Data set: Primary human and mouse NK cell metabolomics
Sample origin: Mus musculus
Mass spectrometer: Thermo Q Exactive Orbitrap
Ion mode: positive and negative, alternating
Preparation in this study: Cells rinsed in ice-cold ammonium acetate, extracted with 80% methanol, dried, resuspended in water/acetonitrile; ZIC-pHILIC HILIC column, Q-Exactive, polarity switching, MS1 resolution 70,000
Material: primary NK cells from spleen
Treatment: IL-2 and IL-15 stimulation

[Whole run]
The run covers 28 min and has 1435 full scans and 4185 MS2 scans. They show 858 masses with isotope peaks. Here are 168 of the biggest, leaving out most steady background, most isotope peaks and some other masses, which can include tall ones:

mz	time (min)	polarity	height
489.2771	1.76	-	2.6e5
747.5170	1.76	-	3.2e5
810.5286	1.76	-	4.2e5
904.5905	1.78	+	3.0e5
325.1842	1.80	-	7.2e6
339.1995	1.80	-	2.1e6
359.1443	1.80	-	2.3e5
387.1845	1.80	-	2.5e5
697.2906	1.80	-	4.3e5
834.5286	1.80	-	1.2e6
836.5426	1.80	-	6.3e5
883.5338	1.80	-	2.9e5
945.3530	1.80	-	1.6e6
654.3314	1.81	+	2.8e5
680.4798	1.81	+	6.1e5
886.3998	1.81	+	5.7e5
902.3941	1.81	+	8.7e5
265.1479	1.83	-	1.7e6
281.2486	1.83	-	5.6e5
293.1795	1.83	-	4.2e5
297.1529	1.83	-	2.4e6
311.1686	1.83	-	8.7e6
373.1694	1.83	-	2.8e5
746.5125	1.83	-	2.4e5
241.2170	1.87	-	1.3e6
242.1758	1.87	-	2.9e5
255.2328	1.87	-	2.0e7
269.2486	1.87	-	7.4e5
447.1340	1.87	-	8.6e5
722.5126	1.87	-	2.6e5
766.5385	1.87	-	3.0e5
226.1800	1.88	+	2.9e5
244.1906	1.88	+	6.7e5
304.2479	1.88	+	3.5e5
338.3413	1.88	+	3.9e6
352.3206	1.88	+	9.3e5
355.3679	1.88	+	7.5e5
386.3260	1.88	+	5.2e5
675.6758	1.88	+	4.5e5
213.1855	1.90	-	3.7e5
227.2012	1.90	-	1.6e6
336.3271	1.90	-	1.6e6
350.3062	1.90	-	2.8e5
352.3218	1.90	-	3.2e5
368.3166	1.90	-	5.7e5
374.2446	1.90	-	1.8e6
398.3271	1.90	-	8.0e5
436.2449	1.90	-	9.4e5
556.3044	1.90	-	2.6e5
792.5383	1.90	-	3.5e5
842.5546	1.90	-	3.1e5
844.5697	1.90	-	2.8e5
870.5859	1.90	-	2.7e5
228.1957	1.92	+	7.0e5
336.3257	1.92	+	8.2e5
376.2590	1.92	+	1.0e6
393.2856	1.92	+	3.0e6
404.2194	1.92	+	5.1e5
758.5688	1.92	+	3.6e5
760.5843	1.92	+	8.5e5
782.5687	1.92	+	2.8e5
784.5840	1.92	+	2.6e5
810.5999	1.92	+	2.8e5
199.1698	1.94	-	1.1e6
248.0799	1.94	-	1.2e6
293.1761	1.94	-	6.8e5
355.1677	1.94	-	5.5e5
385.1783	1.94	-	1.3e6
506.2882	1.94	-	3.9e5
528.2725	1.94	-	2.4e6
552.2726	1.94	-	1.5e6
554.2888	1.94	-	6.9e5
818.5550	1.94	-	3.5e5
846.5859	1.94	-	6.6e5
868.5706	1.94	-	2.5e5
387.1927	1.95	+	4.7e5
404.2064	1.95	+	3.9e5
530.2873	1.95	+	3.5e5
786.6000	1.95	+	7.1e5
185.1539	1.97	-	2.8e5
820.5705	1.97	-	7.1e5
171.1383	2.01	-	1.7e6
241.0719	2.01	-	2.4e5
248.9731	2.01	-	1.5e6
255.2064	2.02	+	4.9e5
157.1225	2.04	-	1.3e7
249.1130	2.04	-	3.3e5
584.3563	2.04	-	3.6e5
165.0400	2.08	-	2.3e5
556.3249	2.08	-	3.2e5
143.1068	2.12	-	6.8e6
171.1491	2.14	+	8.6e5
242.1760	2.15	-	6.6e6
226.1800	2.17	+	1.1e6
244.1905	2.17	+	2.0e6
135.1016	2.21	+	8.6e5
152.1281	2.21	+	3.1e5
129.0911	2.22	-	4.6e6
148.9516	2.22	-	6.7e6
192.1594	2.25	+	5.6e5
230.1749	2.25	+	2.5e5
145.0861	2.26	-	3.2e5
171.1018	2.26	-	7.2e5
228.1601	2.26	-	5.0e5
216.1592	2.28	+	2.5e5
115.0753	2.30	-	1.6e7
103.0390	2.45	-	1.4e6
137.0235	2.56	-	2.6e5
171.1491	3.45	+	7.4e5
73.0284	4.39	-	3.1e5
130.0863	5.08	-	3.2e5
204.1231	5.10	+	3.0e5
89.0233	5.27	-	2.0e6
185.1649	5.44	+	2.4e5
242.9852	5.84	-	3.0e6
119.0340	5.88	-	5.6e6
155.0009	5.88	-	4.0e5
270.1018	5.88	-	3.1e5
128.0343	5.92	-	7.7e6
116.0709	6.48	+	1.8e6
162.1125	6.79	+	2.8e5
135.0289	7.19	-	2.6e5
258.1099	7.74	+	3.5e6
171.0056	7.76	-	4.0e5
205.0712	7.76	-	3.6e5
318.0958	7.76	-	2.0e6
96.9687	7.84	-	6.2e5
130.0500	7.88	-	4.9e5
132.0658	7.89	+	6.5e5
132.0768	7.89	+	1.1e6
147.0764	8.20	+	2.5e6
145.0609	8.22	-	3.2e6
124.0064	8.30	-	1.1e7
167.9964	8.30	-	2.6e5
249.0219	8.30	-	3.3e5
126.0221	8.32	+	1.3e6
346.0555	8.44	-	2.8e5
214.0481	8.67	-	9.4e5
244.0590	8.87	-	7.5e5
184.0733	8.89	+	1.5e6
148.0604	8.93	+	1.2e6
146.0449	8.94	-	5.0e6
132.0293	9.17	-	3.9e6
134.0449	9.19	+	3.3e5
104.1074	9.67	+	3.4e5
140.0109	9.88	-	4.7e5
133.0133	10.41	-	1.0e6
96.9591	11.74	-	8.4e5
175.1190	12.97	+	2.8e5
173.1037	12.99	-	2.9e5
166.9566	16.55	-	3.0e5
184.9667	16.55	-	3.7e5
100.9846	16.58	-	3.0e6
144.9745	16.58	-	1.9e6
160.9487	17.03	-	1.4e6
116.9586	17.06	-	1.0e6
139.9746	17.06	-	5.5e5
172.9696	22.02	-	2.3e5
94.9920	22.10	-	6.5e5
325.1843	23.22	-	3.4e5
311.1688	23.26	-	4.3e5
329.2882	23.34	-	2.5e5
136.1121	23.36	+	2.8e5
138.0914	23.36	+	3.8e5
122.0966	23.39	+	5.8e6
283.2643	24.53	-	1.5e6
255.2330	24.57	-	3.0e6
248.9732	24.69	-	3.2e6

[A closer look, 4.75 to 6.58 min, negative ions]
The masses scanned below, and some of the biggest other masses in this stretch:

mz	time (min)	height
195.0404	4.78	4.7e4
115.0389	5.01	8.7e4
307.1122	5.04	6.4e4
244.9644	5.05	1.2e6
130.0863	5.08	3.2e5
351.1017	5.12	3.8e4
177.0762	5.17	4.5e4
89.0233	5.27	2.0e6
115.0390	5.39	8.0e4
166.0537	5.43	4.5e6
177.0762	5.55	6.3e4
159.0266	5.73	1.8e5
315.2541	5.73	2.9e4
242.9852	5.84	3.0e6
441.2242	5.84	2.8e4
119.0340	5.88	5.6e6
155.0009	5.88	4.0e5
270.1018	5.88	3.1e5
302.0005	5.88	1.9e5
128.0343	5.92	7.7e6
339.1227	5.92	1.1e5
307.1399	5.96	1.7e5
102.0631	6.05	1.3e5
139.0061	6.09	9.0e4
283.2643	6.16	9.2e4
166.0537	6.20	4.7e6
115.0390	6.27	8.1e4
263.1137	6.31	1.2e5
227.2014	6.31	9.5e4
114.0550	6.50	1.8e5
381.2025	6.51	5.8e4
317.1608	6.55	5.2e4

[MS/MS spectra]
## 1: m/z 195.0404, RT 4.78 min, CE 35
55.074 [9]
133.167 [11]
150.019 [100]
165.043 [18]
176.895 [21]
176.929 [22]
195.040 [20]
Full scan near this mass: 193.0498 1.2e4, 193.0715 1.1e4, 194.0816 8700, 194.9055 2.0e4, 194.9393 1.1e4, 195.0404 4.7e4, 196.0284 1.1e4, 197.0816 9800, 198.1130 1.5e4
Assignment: Ion formula probably C8H7N2O4-. (p = 0.66).
Peak assignments:
- 150.019 = C7H4NO3- (CH3NO lost)
- 195.040 = C8H7N2O4- precursor

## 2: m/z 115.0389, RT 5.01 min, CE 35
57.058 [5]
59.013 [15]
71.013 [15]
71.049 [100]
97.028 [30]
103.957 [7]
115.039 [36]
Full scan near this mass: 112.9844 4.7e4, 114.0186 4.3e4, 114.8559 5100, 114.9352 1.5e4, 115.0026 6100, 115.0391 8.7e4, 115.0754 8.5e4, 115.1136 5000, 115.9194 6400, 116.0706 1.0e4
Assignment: C5H7O3-; most likely C5H8O3 as [M-H]-. No structure assigned. (p = 0.84) The spectrum may be mixed.
Candidates for C5H8O3 [M-H]-, with the chance of each:
- 5-oxopentanoate, O=CCCCC(=O)O (0.18)
- Levulinic acid, CC(=O)CCC(=O)O (0.07)
- 4-hydroxypent-2-enoic acid, CC(O)C=CC(=O)O (0.06)
- 2-Methylacetoacetic acid, CC(=O)C(C)C(=O)O (0.04)
- 5-hydroxypent-4-enoic acid, O=C(O)CCC=CO (in silico) (0.03)
- not listed (0.62)
Peak assignments:
- 59.013 = C2H3O2- (C3H4O lost)
- 71.013 = C3H3O2- (C2H4O lost)
- 71.049 = C4H7O- (CO2 lost)
- 97.028 = C5H5O2- (H2O lost)
- 115.039 = C5H7O3- precursor

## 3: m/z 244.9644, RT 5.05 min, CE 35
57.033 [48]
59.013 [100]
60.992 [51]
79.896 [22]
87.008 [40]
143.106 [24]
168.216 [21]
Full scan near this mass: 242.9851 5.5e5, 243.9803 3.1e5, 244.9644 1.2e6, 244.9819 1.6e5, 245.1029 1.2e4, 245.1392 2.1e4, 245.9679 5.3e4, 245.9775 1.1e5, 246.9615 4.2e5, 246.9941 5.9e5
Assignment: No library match. Formula candidates: C4H7O8P2-, score 0.25.

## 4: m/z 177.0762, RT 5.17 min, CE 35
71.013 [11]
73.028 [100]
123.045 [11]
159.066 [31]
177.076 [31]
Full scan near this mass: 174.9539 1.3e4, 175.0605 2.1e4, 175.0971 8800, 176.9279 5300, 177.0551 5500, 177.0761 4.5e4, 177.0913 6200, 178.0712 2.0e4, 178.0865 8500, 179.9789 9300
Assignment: Ion formula probably C7H13O5-. (p = 0.53).
Peak assignments:
- 71.013 = C3H3O2- (C4H10O3 lost)
- 73.028 = C3H5O2- (C4H8O3 lost)
- 123.045 = C7H7O2- (3 H2O lost)
- 159.066 = C7H11O4- (H2O lost)
- 177.076 = C7H13O5- precursor

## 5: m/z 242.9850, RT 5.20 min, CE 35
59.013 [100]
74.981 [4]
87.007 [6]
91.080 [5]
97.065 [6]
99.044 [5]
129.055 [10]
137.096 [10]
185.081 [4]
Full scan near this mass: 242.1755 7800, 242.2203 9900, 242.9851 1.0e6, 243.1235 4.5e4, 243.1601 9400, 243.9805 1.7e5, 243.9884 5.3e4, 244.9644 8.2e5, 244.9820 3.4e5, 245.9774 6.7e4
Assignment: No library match. No formula scored well.

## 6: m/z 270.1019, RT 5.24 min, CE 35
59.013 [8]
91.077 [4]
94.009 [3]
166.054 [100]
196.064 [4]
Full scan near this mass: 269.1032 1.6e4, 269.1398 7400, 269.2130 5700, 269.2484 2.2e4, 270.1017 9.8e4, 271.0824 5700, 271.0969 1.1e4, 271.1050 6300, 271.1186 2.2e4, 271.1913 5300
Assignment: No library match. Formula candidates: C9H20NO6S-, score 0.48. Small ions: 59.013 C2H3O2-.

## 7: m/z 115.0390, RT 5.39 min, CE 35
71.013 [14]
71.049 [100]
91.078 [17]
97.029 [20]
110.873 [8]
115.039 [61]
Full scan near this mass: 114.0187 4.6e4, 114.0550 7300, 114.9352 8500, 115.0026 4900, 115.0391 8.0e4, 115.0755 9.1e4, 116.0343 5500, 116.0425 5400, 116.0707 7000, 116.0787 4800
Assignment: C5H7O3-; most likely C5H8O3 as [M-H]-. No structure assigned. (p = 0.82) The spectrum may be mixed.
Candidates for C5H8O3 [M-H]-, with the chance of each:
- 5-oxopentanoate, O=CCCCC(=O)O (0.18)
- Levulinic acid, CC(=O)CCC(=O)O (0.07)
- 4-hydroxypent-2-enoic acid, CC(O)C=CC(=O)O (0.06)
- 2-Methylacetoacetic acid, CC(=O)C(C)C(=O)O (0.04)
- 5-hydroxypent-4-enoic acid, O=C(O)CCC=CO (in silico) (0.03)
- not listed (0.62)
Peak assignments:
- 71.013 = C3H3O2- (C2H4O lost)
- 71.049 = C4H7O- (CO2 lost)
- 97.029 = C5H5O2- (H2O lost)
- 115.039 = C5H7O3- precursor

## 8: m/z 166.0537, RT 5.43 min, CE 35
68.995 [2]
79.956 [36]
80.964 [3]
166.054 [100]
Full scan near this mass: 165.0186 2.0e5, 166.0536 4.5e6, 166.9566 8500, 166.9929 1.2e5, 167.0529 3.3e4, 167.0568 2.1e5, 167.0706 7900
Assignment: Likely inorganic or metal-containing ion. A better scan would help confirm this. (p = 0.78)

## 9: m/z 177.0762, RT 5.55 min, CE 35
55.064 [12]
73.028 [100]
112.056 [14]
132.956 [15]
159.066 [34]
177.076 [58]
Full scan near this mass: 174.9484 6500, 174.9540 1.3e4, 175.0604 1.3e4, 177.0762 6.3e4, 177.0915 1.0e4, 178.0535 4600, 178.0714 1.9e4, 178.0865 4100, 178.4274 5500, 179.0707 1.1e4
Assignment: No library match. Formula candidates: C7H13O5-, score 0.88. Under C7H13O5-: fragments: 159.066 C7H11O4-, 73.028 C3H5O2-. Mass differences fit H2O to 159.066.

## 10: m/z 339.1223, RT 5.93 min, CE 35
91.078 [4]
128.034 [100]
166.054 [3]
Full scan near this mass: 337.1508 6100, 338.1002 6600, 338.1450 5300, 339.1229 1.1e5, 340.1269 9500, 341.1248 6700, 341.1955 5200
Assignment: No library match. Formula candidates: C12H23N2O7S-, score 0.27; C15H19N2O7-, score 0.08.

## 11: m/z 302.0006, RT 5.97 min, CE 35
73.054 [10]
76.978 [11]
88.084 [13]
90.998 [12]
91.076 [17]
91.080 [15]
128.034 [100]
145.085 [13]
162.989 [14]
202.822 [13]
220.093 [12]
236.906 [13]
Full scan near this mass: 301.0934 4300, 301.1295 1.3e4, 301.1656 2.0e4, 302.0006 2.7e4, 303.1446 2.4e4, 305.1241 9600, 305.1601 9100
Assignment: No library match. Formula candidates: C9H12BrF3NO2-, score 0.12. Small ions: 91.076 C4H11O2-.

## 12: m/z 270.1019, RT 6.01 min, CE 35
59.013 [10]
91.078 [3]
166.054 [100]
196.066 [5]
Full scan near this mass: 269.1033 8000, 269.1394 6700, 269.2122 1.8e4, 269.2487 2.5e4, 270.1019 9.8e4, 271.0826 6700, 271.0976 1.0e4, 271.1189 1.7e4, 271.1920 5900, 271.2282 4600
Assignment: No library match. Formula candidates: C12H17ClN3O2-, score 0.44. Small ions: 59.013 C2H3O2-.

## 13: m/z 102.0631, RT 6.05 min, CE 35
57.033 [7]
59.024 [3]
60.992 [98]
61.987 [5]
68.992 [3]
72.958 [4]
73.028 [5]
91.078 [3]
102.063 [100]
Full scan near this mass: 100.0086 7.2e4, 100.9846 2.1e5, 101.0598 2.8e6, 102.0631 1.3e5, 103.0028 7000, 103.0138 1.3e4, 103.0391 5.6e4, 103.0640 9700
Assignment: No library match. No formula scored well.

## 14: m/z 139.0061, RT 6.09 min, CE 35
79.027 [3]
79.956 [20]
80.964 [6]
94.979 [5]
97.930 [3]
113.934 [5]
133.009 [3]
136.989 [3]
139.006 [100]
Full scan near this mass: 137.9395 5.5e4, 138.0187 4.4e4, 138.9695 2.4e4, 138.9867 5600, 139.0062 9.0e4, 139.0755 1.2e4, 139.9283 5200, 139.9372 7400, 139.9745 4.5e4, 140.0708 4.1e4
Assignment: Likely inorganic or metal-containing ion. (p = 0.80)

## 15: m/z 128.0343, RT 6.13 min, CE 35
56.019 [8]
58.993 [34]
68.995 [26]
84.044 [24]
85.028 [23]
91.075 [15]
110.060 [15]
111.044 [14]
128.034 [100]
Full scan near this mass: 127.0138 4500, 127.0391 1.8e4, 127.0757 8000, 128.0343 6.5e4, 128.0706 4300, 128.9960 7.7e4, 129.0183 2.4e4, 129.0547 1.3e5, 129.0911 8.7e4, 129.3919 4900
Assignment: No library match. No formula scored well. Mass differences fit HNCO to 85.028, CO2 to 84.044.

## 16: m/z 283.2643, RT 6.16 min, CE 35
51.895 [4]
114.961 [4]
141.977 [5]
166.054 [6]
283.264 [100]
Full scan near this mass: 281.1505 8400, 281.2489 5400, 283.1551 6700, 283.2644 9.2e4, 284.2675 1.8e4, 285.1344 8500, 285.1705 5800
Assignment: Ion formula probably C18H35O2-.

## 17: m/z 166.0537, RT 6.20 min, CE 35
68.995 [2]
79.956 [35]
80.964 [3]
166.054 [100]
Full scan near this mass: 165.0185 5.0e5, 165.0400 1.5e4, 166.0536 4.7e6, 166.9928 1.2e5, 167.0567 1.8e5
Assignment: Likely inorganic or metal-containing ion. A better scan would help confirm this. (p = 0.78)

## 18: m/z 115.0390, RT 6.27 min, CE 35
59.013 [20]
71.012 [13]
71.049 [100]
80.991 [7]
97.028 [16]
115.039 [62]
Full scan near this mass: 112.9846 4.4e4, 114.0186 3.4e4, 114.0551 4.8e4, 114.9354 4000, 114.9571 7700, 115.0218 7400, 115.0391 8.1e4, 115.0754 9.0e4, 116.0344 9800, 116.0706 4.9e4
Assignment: C5H7O3-; most likely C5H8O3 as [M-H]-. No structure assigned. (p = 0.85) The spectrum may be mixed.
Candidates for C5H8O3 [M-H]-, with the chance of each:
- 5-oxopentanoate, O=CCCCC(=O)O (0.18)
- Levulinic acid, CC(=O)CCC(=O)O (0.07)
- 4-hydroxypent-2-enoic acid, CC(O)C=CC(=O)O (0.06)
- 2-Methylacetoacetic acid, CC(=O)C(C)C(=O)O (0.04)
- 5-hydroxypent-4-enoic acid, O=C(O)CCC=CO (in silico) (0.03)
- not listed (0.62)
Peak assignments:
- 59.013 = C2H3O2- (C3H4O lost)
- 71.012 = C3H3O2- (C2H4O lost)
- 71.049 = C4H7O- (CO2 lost)
- 97.028 = C5H5O2- (H2O lost)
- 115.039 = C5H7O3- precursor

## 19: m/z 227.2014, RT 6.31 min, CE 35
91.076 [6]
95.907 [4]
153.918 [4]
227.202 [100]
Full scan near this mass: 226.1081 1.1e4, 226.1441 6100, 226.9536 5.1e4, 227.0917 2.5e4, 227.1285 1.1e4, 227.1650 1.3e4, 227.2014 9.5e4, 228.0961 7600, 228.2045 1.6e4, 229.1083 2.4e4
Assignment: Ion formula probably C14H27O2-. The spectrum may be mixed.

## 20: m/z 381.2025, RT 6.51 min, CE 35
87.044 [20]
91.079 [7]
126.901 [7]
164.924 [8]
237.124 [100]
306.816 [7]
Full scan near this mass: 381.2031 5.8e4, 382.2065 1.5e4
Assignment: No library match. Formula candidates: C19H29N2O6-, score 0.21. Small ions: 87.044 C4H7O2-.

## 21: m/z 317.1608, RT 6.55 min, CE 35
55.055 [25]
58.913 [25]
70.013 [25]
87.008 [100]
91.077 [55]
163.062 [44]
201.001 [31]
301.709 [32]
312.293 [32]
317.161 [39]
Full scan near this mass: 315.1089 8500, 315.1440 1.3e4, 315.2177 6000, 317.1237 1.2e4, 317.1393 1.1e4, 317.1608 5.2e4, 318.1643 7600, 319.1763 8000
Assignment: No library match. Formula candidates: C15H25O7-, score 0.48. Small ions: 91.077 C4H11O2-, 87.008 C3H3O3-, 55.055 C4H7-.

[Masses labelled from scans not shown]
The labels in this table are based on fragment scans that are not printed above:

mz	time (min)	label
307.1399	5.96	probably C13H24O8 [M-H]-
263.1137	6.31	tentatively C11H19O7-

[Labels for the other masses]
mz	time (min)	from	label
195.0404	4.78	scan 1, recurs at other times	tentatively C8H7N2O4- (perhaps background, or a peak's tail)
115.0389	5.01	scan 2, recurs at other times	probably C5H8O3 [M-H]- (the spectrum may be mixed) (perhaps background, or a peak's tail)
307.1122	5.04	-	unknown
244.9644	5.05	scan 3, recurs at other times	unknown (perhaps background, or a peak's tail)
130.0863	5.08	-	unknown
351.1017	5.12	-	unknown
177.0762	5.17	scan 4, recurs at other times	tentatively C7H13O5- (perhaps background, or a peak's tail)
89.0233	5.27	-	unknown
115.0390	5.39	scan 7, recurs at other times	probably C5H8O3 [M-H]- (the spectrum may be mixed) (perhaps background, or a peak's tail)
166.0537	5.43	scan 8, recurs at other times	probably an inorganic or metal-containing ion (perhaps background, or a peak's tail)
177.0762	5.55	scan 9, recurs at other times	unknown (perhaps background, or a peak's tail)
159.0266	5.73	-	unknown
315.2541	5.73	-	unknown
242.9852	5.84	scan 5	unknown
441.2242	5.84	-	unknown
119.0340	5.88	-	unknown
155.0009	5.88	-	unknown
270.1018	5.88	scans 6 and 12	unknown
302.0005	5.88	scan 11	unknown
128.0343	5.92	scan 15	unknown
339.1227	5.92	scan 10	unknown
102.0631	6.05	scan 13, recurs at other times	unknown (perhaps background, or a peak's tail)
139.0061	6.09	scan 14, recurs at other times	probably an inorganic or metal-containing ion (perhaps background, or a peak's tail)
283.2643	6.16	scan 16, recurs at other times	tentatively C18H35O2- (perhaps background, or a peak's tail)
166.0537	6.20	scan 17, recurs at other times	probably an inorganic or metal-containing ion (perhaps background, or a peak's tail)
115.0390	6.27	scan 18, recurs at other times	probably C5H8O3 [M-H]- (the spectrum may be mixed) (perhaps background, or a peak's tail)
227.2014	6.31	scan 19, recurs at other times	tentatively C14H27O2- (the spectrum may be mixed) (perhaps background, or a peak's tail)
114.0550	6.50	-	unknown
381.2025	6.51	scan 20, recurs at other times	unknown (perhaps background, or a peak's tail)
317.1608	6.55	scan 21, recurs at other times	unknown (perhaps background, or a peak's tail)